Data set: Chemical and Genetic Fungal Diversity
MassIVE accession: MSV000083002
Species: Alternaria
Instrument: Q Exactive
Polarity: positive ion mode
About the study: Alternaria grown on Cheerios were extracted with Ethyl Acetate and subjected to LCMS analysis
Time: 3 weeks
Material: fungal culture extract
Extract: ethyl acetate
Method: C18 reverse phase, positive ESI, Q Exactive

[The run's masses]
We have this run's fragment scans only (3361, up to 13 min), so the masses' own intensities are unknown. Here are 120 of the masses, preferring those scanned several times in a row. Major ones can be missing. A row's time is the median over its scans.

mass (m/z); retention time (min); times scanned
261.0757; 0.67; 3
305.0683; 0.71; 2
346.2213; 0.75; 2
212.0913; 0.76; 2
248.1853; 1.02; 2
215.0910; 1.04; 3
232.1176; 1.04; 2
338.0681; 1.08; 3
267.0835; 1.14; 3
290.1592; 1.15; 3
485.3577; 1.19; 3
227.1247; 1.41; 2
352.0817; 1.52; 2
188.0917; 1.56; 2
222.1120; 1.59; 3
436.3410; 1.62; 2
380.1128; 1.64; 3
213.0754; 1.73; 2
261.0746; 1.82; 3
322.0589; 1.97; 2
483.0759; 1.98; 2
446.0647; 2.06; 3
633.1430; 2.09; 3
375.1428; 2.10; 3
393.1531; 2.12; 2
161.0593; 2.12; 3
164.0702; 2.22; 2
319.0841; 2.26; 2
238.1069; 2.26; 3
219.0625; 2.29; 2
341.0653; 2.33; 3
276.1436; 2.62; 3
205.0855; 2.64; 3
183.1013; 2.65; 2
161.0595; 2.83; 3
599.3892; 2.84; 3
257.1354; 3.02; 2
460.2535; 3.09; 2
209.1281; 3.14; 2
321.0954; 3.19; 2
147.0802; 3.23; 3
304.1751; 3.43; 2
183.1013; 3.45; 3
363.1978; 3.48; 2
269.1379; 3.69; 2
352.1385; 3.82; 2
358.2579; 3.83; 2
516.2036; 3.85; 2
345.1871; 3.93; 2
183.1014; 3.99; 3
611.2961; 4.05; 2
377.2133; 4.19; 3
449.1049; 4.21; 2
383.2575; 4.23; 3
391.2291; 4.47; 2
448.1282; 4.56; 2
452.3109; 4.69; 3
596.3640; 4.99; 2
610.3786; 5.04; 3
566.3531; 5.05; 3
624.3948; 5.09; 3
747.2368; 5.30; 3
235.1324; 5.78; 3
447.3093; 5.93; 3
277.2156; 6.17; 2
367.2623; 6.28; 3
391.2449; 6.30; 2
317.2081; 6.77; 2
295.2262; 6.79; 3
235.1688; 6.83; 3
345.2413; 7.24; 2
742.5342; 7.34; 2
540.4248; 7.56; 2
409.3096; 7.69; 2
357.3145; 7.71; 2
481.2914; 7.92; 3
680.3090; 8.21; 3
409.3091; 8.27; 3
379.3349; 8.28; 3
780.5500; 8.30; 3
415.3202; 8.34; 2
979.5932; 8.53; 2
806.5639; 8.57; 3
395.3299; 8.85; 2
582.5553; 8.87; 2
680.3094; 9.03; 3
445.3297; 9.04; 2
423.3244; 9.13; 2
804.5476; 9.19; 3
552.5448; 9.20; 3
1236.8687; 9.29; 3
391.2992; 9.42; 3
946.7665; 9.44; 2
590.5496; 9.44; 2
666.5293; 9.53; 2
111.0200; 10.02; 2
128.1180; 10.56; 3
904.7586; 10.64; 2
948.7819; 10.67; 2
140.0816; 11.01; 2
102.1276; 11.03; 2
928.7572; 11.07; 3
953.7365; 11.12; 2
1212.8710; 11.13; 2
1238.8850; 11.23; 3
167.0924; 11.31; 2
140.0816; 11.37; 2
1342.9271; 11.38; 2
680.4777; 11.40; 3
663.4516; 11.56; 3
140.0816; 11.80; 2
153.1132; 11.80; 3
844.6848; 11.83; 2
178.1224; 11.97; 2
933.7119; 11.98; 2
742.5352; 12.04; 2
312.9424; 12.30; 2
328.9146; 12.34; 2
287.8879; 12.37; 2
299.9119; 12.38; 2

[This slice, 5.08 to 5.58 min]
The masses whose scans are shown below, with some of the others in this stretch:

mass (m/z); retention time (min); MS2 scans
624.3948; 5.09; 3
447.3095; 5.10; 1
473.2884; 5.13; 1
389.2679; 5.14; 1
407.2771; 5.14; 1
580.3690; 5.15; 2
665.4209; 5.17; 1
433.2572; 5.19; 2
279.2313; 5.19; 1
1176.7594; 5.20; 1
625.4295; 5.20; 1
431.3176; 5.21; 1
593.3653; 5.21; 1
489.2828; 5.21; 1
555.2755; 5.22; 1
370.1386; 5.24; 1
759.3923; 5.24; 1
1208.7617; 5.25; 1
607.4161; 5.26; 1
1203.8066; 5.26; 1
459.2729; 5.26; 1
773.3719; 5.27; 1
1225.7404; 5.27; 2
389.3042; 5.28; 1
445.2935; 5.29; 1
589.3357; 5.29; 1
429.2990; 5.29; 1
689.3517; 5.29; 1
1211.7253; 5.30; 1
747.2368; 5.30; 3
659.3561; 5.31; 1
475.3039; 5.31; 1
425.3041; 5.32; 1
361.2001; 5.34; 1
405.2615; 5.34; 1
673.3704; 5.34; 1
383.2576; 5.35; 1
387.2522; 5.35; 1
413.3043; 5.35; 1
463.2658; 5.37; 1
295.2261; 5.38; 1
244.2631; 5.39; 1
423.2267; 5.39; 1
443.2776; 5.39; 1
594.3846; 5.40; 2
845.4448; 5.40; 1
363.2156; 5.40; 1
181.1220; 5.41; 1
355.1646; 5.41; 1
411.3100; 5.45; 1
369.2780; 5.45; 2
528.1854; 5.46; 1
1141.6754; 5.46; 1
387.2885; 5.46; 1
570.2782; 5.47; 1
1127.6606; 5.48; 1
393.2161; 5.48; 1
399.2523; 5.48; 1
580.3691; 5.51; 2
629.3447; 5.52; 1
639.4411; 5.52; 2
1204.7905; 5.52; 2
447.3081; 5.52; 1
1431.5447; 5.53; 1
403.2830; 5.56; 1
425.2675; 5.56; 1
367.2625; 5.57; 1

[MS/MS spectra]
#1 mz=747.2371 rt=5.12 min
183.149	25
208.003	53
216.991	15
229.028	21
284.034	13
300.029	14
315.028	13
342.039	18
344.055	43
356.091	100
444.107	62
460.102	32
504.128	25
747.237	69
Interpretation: Candidate ion formulas, none certain: C38H39N2O14+, score 0.21. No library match.

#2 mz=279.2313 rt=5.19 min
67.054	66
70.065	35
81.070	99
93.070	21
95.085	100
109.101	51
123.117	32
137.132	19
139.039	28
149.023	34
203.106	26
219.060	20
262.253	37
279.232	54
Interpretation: Low-mass fragments fit 137.132 C10H17+, 123.117 C9H15+, 109.101 C8H13+, 95.085 C7H11+, 93.070 C7H9+, 81.070 C6H9+, 70.065 C4H8N+, 67.054 C5H7+. Possible markers: 70.065 (proline immonium). Formula: undetermined. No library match.

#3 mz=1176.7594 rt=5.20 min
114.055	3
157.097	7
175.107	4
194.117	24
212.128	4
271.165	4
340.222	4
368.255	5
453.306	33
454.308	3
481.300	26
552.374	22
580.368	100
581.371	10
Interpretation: Composition C58H102N11O14+; not identified further. This ion alone may not settle the call. Some main peaks are unassigned, so the spectrum may be mixed.

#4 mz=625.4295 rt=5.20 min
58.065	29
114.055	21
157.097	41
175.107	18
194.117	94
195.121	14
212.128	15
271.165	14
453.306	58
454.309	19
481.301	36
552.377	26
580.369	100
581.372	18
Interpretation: C31H57N6O7+; most likely C31H53N5O7 as [M+NH4]+. No structure assigned. Confidence 0.77.
Ranked candidates for C31H53N5O7 [M+NH4]+:
CCC(C)C1NC(=O)C2CCCN2C(=O)C(C(C)CC)OC(=O)CCNC(=O)C(C)N(C)C(=O)C(C(C)CC)N(C)C1=O 0.19
none of these 0.81
Assigned peaks:
58.065 C3H8N+
114.055 C5H8NO2+
157.097 C7H13N2O2+
175.107 C7H15N2O3+
194.117 C11H16NO2+
212.128 C11H18NO3+
271.165 C13H23N2O4+
453.306 C23H41N4O5+
481.301 C24H41N4O6+
580.369 C29H50N5O7+ (C2H7N lost)

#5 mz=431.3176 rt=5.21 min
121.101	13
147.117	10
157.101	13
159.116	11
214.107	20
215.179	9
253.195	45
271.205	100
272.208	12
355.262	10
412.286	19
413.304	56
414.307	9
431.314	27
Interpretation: Low-mass fragments fit 159.116 C12H15+, 157.101 C12H13+, 147.117 C11H15+, 121.101 C9H13+. Formula: undetermined. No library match.

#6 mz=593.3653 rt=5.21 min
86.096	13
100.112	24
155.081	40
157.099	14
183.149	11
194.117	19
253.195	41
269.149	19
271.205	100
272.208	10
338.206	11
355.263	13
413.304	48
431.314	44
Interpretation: Mass differences fit C6H10O5 to 431.314, C6H12O6 to 413.304. Low-mass fragments fit 155.081 C7H11N2O2+, 100.112 C6H14N+, 86.096 C5H12N+. Candidate ion formulas, none certain: C29H49N6O7+, score 0.27. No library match.

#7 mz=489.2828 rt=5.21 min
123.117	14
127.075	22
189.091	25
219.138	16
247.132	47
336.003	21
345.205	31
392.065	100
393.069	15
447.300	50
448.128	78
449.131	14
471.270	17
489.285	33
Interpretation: Composition C28H41O7+; not identified further. This scan alone may not settle the call.

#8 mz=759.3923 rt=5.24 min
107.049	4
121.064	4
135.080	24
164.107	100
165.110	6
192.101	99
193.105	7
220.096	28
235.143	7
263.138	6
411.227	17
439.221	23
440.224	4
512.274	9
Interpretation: Composition C39H60NaO13+; not identified further. This ion alone may not settle the call. Some main peaks are unassigned, so the spectrum may be mixed.

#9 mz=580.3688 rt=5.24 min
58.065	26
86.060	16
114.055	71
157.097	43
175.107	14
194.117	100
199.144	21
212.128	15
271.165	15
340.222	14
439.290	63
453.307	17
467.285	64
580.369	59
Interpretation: C29H49N5O7, seen as [M+H]+. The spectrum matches destruxin B2, CC(C)CC1OC(=O)CCNC(=O)C(C)N(C)C(=O)C(C(C)C)N(C)C(=O)C(C(C)C)NC(=O)C2CCCN2C1=O (MSI level 2). No standard was run, so an isomer is possible.
Assigned peaks:
58.065 C3H8N+
86.060 C4H8NO+
114.055 C5H8NO2+
157.097 C7H13N2O2+
175.107 C7H15N2O3+
194.117 C11H16NO2+
199.144 C10H19N2O2+
212.128 C11H18NO3+
271.165 C13H23N2O4+
340.222 C17H30N3O4+
439.290 C22H39N4O5+
453.307 C23H41N4O5+
467.285 C23H39N4O6+
580.369 C29H50N5O7+ (precursor)

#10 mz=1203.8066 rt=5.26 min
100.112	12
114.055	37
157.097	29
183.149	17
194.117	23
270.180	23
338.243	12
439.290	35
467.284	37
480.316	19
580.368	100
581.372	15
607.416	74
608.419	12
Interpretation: Low-mass fragments fit 157.097 C7H13N2O2+, 114.055 C5H8NO2+, 100.112 C6H14N+. Formula: undetermined. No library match.

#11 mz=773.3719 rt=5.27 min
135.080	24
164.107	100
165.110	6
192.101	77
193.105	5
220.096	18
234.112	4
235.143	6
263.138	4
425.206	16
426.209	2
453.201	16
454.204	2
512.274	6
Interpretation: Low-mass fragments fit 164.107 C10H14NO+, 135.080 C9H11O+. Formula: undetermined. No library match.

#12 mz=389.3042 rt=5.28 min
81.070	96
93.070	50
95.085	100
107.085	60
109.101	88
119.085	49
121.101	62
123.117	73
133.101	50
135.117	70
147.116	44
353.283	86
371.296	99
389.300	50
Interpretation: C25H41O3+; most likely C25H40O3 as [M+H]+. No structure assigned. Confidence 0.75.
Assigned peaks:
81.070 C6H9+
93.070 C7H9+
95.085 C7H11+
107.085 C8H11+
109.101 C8H13+
119.085 C9H11+
121.101 C9H13+
123.117 C9H15+
133.101 C10H13+
135.117 C10H15+
147.116 C11H15+
353.283 C25H37O+ (2 H2O lost)
389.300 C25H41O3+ (precursor)

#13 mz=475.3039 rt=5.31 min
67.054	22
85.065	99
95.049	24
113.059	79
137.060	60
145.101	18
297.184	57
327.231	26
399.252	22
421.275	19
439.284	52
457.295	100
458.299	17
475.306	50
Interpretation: Composition C28H43O6+; not identified further. Confidence 0.99.
Assigned peaks:
67.054 C5H7+
85.065 C5H9O+
95.049 C6H7O+
113.059 C6H9O2+
137.060 C8H9O2+
145.101 C11H13+
297.184 C20H25O2+
327.231 C22H31O2+
399.252 C25H35O4+ (C3H8O2 lost)
439.284 C28H39O4+ (2 H2O lost)
457.295 C28H41O5+ (H2O lost)
475.306 C28H43O6+ (precursor)

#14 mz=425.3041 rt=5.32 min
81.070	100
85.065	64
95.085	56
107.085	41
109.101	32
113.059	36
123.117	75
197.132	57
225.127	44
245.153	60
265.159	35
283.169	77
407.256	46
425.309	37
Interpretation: Composition C28H41O3+; not identified further. Confidence 0.98.
Assigned peaks:
81.070 C6H9+
85.065 C5H9O+
95.085 C7H11+
107.085 C8H11+
109.101 C8H13+
113.059 C6H9O2+
123.117 C9H15+
197.132 C15H17+
225.127 C16H17O+
245.153 C16H21O2+
265.159 C19H21O+
283.169 C19H23O2+
425.309 C28H41O3+ (precursor)

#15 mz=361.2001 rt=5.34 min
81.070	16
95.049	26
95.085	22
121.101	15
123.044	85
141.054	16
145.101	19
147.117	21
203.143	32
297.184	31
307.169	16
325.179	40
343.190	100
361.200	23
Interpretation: Composition C21H29O5+; not identified further. Confidence 1.00.
Assigned peaks:
81.070 C6H9+
95.049 C6H7O+
95.085 C7H11+
121.101 C9H13+
123.044 C7H7O2+
141.054 C7H9O3+
145.101 C11H13+
147.117 C11H15+
203.143 C14H19O+
297.184 C20H25O2+ (CH2O2 + H2O lost)
307.169 C21H23O2+ (3 H2O lost)
325.179 C21H25O3+ (2 H2O lost)
343.190 C21H27O4+ (H2O lost)
361.200 C21H29O5+ (precursor)

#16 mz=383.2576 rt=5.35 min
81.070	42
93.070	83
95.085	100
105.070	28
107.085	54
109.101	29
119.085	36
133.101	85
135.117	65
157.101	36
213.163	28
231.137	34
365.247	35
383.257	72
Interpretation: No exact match. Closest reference: terpestacin, CC1=CCC2(C)C(=O)C(O)=C(C(C)CO)C2CC=C(C)C(O)CCC(C)=CCC1 ([M+H-H2O]+ 385.2737), shifted by -2.0157 (-H2). Ion formula C25H35O3+. Treat the relationship as a lead only.
Assigned peaks:
81.070 C6H9+
93.070 C7H9+
95.085 C7H11+
105.070 C8H9+
107.085 C8H11+
109.101 C8H13+
119.085 C9H11+
133.101 C10H13+
135.117 C10H15+
157.101 C12H13+
213.163 C16H21+
231.137 C15H19O2+
365.247 C25H33O2+ (H2O lost)
383.257 C25H35O3+ (precursor)

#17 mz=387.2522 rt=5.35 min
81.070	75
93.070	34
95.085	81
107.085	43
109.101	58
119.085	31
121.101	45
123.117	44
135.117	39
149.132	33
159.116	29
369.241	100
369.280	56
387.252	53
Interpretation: Composition C24H35O4+; not identified further. Confidence 1.00.
Assigned peaks:
81.070 C6H9+
93.070 C7H9+
95.085 C7H11+
107.085 C8H11+
109.101 C8H13+
119.085 C9H11+
121.101 C9H13+
123.117 C9H15+
135.117 C10H15+
149.132 C11H17+
159.116 C12H15+
369.241 C24H33O3+ (H2O lost)
387.252 C24H35O4+ (precursor)

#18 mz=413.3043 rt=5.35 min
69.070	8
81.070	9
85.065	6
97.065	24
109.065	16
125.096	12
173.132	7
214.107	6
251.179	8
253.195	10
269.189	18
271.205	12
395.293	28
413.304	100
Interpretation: Composition C27H41O3+; not identified further. Confidence 1.00.
Assigned peaks:
69.070 C5H9+
81.070 C6H9+
85.065 C5H9O+
97.065 C6H9O+
109.065 C7H9O+
125.096 C8H13O+
173.132 C13H17+
251.179 C19H23+
253.195 C19H25+
269.189 C19H25O+
271.205 C19H27O+
395.293 C27H39O2+ (H2O lost)
413.304 C27H41O3+ (precursor)

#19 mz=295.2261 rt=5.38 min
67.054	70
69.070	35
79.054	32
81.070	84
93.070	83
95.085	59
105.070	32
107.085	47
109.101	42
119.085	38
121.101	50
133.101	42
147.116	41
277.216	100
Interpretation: Composition C18H31O3+; not identified further. Confidence 1.00.
Assigned peaks:
67.054 C5H7+
69.070 C5H9+
79.054 C6H7+
81.070 C6H9+
93.070 C7H9+
95.085 C7H11+
105.070 C8H9+
107.085 C8H11+
109.101 C8H13+
119.085 C9H11+
121.101 C9H13+
133.101 C10H13+
147.116 C11H15+
277.216 C18H29O2+ (H2O lost)

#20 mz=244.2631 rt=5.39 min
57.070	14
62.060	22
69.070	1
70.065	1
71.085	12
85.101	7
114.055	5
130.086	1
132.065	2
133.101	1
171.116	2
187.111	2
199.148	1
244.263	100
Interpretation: C15H34NO+; most likely C15H33NO as [M+H]+. No structure assigned. Confidence 0.96.
Ranked candidates for C15H33NO [M+H]+:
2-(tridecan-2-ylamino)ethanol, CCCCCCCCCCCC(C)NCCO 0.15
none of these 0.85
Assigned peaks:
57.070 C4H9+
62.060 C2H8NO+
70.065 C4H8N+
71.085 C5H11+
85.101 C6H13+
244.263 C15H34NO+ (precursor)

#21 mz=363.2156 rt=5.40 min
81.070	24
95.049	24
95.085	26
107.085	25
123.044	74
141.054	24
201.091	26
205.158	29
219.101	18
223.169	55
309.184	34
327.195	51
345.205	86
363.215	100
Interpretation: Composition C21H31O5+; not identified further. Confidence 1.00.
Assigned peaks:
81.070 C6H9+
95.049 C6H7O+
95.085 C7H11+
107.085 C8H11+
123.044 C7H7O2+
141.054 C7H9O3+
201.091 C13H13O2+
205.158 C14H21O+
219.101 C13H15O3+
223.169 C14H23O2+
309.184 C21H25O2+ (3 H2O lost)
327.195 C21H27O3+ (2 H2O lost)
345.205 C21H29O4+ (H2O lost)
363.215 C21H31O5+ (precursor)

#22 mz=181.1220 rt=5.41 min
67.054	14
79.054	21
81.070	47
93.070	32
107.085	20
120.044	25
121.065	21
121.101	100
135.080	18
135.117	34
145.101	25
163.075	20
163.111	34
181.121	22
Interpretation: C11H17O2+; most likely C11H16O2 as [M+H]+. No structure assigned. Confidence 0.83.
Assigned peaks:
67.054 C5H7+
79.054 C6H7+
81.070 C6H9+
93.070 C7H9+ (C4H8O2 lost)
107.085 C8H11+ (C3H6O2 lost)
121.065 C8H9O+ (C3H8O lost)
121.101 C9H13+ (C2H4O2 lost)
135.080 C9H11O+ (C2H6O lost)
135.117 C10H15+ (CH2O2 lost)
145.101 C11H13+ (2 H2O lost)
163.111 C11H15O+ (H2O lost)
181.121 C11H17O2+ (precursor)

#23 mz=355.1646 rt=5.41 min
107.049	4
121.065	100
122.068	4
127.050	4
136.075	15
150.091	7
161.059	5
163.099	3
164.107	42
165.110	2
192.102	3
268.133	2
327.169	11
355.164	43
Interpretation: Composition C20H23N2O4+; not identified further. Confidence 1.00. Likely class: Carboxylic acids and derivatives.
Assigned peaks:
107.049 C7H7O+
121.065 C8H9O+
127.050 C5H7N2O2+
136.075 C8H10NO+
150.091 C9H12NO+
161.059 C10H9O2+
164.107 C10H14NO+
327.169 C19H23N2O3+ (CO lost)
355.164 C20H23N2O4+ (precursor)

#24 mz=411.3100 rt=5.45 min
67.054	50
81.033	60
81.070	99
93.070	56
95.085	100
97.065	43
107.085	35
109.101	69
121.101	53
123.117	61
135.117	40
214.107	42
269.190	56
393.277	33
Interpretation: Composition C24H43O5+; not identified further. Confidence 0.93.
Assigned peaks:
67.054 C5H7+
81.033 C5H5O+
81.070 C6H9+
93.070 C7H9+
95.085 C7H11+
97.065 C6H9O+
107.085 C8H11+
109.101 C8H13+
121.101 C9H13+
123.117 C9H15+
135.117 C10H15+

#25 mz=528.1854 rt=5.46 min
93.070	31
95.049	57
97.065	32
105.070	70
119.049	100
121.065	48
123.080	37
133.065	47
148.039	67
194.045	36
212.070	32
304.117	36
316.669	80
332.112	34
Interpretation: Tentative composition C27H30NO10+. Confidence 0.83.
Assigned peaks:
93.070 C7H9+
95.049 C6H7O+
97.065 C6H9O+
105.070 C8H9+
119.049 C8H7O+
121.065 C8H9O+
123.080 C8H11O+
133.065 C9H9O+
148.039 C8H6NO2+
194.045 C9H8NO4+
212.070 C13H10NO2+
304.117 C16H18NO5+
332.112 C17H18NO6+

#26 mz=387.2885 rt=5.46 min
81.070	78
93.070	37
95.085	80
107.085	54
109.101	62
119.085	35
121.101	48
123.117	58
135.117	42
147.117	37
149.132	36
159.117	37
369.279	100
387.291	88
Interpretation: Composition C25H39O3+; not identified further. Confidence 1.00.
Assigned peaks:
81.070 C6H9+
93.070 C7H9+
95.085 C7H11+
107.085 C8H11+
109.101 C8H13+
119.085 C9H11+
121.101 C9H13+
123.117 C9H15+
135.117 C10H15+
147.117 C11H15+
149.132 C11H17+
159.117 C12H15+
369.279 C25H37O2+ (H2O lost)
387.291 C25H39O3+ (precursor)

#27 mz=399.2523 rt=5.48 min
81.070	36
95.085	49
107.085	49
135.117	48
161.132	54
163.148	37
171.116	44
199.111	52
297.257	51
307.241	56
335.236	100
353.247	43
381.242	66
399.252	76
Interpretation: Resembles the [M+H-H2O]+ spectrum of terpestacin (CC1=CCC2(C)C(=O)C(O)=C(C(C)CO)C2CC=C(C)C(O)CCC(C)=CCC1, m/z 385.2737); the precursor differs by +O -H2. Ion formula C25H35O4+. Treat the relationship as a lead only.
Assigned peaks:
81.070 C6H9+
95.085 C7H11+
107.085 C8H11+
135.117 C10H15+
161.132 C12H17+
163.148 C12H19+
199.111 C14H15O+
381.242 C25H33O3+ (H2O lost)
399.252 C25H35O4+ (precursor)

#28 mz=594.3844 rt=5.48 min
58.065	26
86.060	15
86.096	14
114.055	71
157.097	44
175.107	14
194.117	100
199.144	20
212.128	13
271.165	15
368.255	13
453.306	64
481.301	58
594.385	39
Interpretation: Composition C30H52N5O7+; not identified further. Confidence 1.00. Likely class: Peptidomimetics.
Assigned peaks:
58.065 C3H8N+
86.060 C4H8NO+
86.096 C5H12N+
114.055 C5H8NO2+
157.097 C7H13N2O2+
175.107 C7H15N2O3+
194.117 C11H16NO2+
199.144 C10H19N2O2+
212.128 C11H18NO3+
271.165 C13H23N2O4+
453.306 C23H41N4O5+
481.301 C24H41N4O6+
594.385 C30H52N5O7+ (precursor)

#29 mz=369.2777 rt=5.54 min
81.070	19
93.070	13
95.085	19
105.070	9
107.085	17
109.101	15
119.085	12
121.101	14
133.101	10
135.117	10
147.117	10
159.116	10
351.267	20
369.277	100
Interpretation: Composition C25H37O2+; not identified further. Confidence 1.00.
Assigned peaks:
81.070 C6H9+
93.070 C7H9+
95.085 C7H11+
105.070 C8H9+
107.085 C8H11+
109.101 C8H13+
119.085 C9H11+
121.101 C9H13+
133.101 C10H13+
135.117 C10H15+
147.117 C11H15+
159.116 C12H15+
351.267 C25H35O+ (H2O lost)
369.277 C25H37O2+ (precursor)

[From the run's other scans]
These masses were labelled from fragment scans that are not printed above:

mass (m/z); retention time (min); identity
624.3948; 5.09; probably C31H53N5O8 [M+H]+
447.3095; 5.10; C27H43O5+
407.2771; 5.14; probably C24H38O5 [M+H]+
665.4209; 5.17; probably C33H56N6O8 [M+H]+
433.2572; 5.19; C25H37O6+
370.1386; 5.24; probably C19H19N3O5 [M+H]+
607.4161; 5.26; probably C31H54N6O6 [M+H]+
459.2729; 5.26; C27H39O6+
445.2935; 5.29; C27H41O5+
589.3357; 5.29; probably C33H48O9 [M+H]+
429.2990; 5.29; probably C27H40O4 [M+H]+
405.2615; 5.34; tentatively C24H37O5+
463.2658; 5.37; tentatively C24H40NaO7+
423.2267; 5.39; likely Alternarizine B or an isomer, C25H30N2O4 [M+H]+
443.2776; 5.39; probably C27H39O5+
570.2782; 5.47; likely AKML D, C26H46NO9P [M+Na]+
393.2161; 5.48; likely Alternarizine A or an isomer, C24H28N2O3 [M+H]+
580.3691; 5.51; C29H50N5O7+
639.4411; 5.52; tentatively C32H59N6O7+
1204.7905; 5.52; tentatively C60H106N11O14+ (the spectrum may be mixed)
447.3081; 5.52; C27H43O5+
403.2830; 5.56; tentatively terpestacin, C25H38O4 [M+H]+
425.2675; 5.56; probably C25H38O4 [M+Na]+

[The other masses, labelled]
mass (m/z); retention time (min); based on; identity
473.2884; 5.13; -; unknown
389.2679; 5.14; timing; probably [M+H-H2O]+ of the molecule that gives 407.2771 (C24H38O5)
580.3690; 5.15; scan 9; putatively destruxin B2, C29H49N5O7 [M+H]+
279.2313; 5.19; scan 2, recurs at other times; unknown (perhaps background, or a peak's tail)
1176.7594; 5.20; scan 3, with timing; probably [2M+NH4]+ of the molecule that gives 580.3690 (putatively destruxin B2)
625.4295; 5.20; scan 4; probably C31H53N5O7 [M+NH4]+
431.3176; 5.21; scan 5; unknown
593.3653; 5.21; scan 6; unknown
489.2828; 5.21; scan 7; probably C28H41O7+
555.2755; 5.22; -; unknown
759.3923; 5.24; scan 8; probably C39H60NaO13+ (the spectrum may be mixed)
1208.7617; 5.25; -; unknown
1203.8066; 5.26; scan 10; unknown
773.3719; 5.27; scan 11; unknown
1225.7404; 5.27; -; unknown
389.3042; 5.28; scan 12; probably C25H40O3 [M+H]+
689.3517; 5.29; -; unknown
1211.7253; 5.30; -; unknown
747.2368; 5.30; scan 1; unknown
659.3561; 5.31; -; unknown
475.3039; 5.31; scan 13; C28H43O6+
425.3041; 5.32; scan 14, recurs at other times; C28H41O3+ (perhaps background, or a peak's tail)
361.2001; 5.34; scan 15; C21H29O5+
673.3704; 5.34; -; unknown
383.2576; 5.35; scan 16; C25H35O3+
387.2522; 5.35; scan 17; C24H35O4+
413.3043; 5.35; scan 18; C27H41O3+
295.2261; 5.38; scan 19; C18H31O3+
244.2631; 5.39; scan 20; probably C15H33NO [M+H]+
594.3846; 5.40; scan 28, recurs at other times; C30H52N5O7+ (perhaps background, or a peak's tail)
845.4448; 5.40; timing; probably [2M+H]+ of the molecule that gives 423.2267 (likely Alternarizine B or an isomer)
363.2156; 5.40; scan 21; C21H31O5+
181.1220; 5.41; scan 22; probably C11H16O2 [M+H]+
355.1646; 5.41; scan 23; C20H23N2O4+
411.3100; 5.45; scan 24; C24H43O5+
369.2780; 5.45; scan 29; C25H37O2+
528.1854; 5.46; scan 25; tentatively C27H30NO10+
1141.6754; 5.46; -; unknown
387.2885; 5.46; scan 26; C25H39O3+
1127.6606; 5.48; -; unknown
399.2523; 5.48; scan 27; C25H35O4+
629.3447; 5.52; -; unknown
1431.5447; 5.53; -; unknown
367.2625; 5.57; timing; probably [M+H-2H2O]+ of the molecule that gives 403.2830 (tentatively terpestacin)

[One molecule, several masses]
- At 5.14 min, 2 masses probably come from one molecule, C24H38O5: 407.2771 [M+H]+ and 389.2679 [M+H-H2O]+.
- At 5.15 min, 2 masses probably come from one molecule, putatively destruxin B2 (C29H49N5O7): 580.3690 [M+H]+ and 1176.7594 [2M+NH4]+.
- At 5.39 min, 2 masses probably come from one molecule, likely Alternarizine B or an isomer (C25H30N2O4): 423.2267 [M+H]+ and 845.4448 [2M+H]+.
- At 5.56 min, 2 masses probably come from one molecule, tentatively terpestacin (C25H38O4): 403.2830 [M+H]+ and 367.2625 [M+H-2H2O]+.